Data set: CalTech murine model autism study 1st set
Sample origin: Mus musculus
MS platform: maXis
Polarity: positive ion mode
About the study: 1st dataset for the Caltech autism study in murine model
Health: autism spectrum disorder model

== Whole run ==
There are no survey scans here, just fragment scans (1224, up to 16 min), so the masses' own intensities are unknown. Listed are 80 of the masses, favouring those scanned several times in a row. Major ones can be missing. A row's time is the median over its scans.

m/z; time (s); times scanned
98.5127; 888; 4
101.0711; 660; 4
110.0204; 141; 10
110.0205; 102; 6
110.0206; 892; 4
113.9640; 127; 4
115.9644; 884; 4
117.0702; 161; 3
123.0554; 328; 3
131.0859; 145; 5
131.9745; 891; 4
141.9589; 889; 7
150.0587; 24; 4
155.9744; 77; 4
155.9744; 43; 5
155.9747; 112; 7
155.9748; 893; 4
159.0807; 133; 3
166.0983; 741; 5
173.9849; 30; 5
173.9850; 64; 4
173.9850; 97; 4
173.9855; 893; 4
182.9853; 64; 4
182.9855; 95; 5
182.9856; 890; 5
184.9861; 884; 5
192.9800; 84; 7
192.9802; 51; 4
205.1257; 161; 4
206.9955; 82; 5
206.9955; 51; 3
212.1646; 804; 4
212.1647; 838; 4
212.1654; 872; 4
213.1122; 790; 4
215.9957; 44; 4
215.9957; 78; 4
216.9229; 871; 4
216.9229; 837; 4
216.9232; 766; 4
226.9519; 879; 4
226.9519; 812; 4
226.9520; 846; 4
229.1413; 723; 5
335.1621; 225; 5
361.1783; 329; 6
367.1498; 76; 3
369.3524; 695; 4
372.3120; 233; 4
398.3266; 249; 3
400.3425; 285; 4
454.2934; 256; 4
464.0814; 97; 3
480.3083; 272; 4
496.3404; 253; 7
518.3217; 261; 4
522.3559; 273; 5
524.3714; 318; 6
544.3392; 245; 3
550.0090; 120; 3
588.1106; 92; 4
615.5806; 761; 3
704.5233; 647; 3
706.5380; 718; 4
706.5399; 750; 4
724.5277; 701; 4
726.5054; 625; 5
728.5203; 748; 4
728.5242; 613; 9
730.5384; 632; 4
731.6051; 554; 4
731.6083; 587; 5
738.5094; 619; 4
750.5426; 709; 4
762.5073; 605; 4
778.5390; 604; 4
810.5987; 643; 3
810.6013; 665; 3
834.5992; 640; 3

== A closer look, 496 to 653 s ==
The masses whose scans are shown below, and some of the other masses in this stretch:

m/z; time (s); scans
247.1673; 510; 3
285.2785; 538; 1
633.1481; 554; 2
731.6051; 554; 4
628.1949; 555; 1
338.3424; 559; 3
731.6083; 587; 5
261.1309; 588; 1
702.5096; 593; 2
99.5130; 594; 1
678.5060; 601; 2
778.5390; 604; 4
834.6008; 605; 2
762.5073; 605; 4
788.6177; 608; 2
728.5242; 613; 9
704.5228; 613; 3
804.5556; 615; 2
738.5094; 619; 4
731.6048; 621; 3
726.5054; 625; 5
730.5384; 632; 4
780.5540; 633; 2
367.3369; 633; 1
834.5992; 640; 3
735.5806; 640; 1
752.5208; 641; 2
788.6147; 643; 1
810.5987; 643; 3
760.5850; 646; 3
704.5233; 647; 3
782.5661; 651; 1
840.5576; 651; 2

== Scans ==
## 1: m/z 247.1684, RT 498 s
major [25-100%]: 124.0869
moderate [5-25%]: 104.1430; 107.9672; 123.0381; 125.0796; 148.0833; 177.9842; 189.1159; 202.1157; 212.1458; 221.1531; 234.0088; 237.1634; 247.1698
Best ion formula, uncertain: C16H23O2+.
Peaks:
  221.1531 = C14H21O2+ loss of C2H2
  247.1698 = precursor

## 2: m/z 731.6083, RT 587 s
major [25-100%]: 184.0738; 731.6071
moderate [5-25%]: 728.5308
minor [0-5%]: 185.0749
Level 3: SM 36:1;O2 | C41H83N2O6P | [M+H]+. Only the total of carbons and double bonds is known.

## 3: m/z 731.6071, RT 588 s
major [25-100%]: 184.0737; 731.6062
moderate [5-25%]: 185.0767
Level 3: SM 36:1;O2 | C41H83N2O6P | [M+H]+.

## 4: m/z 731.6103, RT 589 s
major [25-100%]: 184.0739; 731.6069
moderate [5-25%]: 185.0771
The ion is C41H84N2O6P+.

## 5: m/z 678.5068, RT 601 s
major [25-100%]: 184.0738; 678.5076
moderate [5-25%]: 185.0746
Level 3: PC 28:0 | C36H72NO8P | [M+H]+.

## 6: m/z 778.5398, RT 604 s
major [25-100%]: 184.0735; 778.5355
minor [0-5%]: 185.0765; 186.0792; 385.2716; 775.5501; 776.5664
[M+H]+ of PC 36:6, C44H76NO8P (rule-based lipid annotation). Sum composition; the individual chains are not resolved.
Peaks:
  184.0735 = C5H15NO4P+
  778.5355 = precursor

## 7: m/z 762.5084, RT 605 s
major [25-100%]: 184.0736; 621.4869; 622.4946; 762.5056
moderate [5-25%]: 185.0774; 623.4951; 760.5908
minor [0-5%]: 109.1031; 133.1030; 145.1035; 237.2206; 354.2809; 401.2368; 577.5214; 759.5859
The ion is C43H73NO8P+. Class: Glycerophospholipids.
Peaks:
  184.0736 = C5H15NO4P+
  621.4869 = C41H65O4+ loss of C2H8NO4P
  622.4946 = C37H69NO4P+ loss of C6H4O4
  762.5056 = precursor

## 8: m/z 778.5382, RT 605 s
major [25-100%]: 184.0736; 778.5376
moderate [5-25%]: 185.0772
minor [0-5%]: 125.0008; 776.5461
[M+H]+ of PC 36:6, C44H76NO8P (rule-based lipid annotation).

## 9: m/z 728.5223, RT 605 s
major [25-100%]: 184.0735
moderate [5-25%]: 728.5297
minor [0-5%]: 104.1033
PC 32:3, C40H74NO8P, [M+H]+; phosphatidylcholine by its class-specific fragments.
Peaks:
  184.0735 = C5H15NO4P+

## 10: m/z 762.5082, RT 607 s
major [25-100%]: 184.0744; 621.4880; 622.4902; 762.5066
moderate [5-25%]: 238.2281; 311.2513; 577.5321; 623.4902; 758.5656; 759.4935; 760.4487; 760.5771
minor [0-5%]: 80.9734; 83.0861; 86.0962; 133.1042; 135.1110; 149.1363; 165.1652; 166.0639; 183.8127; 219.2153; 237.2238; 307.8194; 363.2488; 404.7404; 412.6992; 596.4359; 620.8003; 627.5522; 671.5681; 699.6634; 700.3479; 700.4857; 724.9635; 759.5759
The ion is C43H73NO8P+. Class: Glycerophospholipids.
Peaks:
  166.0639 = C12H8N+
  577.5321 = C41H69O+ loss of C2H4NO7P
  621.4880 = C41H65O4+ loss of C2H8NO4P
  762.5066 = precursor

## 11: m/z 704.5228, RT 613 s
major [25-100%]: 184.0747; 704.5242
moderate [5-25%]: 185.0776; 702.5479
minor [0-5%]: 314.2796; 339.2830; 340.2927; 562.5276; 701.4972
Ion C38H75NO8P+, likely [M+H]+ of C38H74NO8P; structure open. This scan alone may not settle the call.
Peaks:
  184.0747 = C12H10NO+
  704.5242 = precursor

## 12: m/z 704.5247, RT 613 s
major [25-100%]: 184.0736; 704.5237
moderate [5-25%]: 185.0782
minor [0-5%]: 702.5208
PC 30:1, C38H74NO8P, [M+H]+; phosphatidylcholine by its class-specific fragments. Only the total of carbons and double bonds is known.
Peaks:
  184.0736 = C5H15NO4P+

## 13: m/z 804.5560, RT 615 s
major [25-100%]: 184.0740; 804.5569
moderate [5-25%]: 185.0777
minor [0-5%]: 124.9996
Level 3: PC 38:7 | C46H78NO8P | [M+H]+. Only the total of carbons and double bonds is known.

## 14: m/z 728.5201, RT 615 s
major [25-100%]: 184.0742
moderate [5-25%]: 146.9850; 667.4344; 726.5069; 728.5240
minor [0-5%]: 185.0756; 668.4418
Ion C40H75NO8P+, likely [M+H]+ of C40H74NO8P; structure open. Class: Glycerophospholipids.

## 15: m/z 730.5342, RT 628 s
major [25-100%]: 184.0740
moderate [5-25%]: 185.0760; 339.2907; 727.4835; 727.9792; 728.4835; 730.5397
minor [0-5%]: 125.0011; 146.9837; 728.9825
Ion C40H77NO8P+, likely [M+H]+ of C40H76NO8P; structure open. This scan alone may not settle the call.
Peaks:
  146.9837 = C4H4O4P+
  730.5397 = precursor

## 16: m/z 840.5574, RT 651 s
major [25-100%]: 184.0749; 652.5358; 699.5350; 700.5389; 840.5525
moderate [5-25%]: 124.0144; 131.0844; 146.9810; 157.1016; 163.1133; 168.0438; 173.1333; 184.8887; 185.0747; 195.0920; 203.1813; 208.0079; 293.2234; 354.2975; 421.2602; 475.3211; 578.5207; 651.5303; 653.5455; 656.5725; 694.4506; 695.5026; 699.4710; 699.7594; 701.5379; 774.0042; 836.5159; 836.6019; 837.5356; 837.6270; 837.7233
Best ion formula, uncertain: C49H79NO8P+. Class: Glycerophospholipids. This scan alone may not settle the call.
Peaks:
  124.0144 = C2H7NO3P+
  131.0844 = C10H11+
  157.1016 = C12H13+
  168.0438 = C11H6NO+
  184.0749 = C12H10NO+
  354.2975 = C21H40NO3+
  475.3211 = C32H43O3+
  653.5455 = C43H73O4+ loss of C6H6NO4P
  656.5725 = C46H74NO+ loss of C3H5O7P
  699.4710 = C42H68O6P+ loss of C7H11NO2
  699.5350 = C47H71O4+ loss of C2H8NO4P
  700.5389 = C43H75NO4P+ loss of C6H4O4
  840.5525 = precursor

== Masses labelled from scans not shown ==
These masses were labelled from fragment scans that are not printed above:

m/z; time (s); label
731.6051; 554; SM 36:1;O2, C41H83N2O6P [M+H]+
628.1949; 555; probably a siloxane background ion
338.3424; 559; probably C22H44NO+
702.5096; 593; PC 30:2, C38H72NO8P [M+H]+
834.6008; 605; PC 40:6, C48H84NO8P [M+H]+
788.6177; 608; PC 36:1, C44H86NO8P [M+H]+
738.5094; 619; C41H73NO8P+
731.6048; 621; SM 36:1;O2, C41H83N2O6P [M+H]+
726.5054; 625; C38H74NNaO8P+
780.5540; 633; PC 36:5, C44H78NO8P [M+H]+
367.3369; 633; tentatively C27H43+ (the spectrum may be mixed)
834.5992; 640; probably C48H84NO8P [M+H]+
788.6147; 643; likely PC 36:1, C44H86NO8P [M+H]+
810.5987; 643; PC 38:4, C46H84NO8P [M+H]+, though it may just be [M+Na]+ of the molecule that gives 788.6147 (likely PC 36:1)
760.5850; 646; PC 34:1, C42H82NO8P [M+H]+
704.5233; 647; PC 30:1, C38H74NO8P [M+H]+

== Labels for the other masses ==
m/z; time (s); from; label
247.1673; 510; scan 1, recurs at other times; tentatively C16H23O2+ (perhaps background, or a peak's tail)
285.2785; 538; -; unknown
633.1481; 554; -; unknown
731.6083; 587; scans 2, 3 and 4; SM 36:1;O2, C41H83N2O6P [M+H]+
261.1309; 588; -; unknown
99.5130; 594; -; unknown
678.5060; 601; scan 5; PC 28:0, C36H72NO8P [M+H]+
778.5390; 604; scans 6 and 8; PC 36:6, C44H76NO8P [M+H]+
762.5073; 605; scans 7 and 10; C43H73NO8P+
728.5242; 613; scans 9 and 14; PC 32:3, C40H74NO8P [M+H]+
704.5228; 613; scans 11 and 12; PC 30:1, C38H74NO8P [M+H]+
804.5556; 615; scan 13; PC 38:7, C46H78NO8P [M+H]+
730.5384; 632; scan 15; probably C40H76NO8P [M+H]+
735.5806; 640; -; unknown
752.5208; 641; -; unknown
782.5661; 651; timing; probably [M+Na]+ of the molecule that gives 760.5850 (PC 34:1)
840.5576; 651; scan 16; tentatively C49H79NO8P+

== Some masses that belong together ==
- At 646 s, 2 masses probably come from one molecule, PC 34:1 (C42H82NO8P): 760.5850 [M+H]+ and 782.5661 [M+Na]+.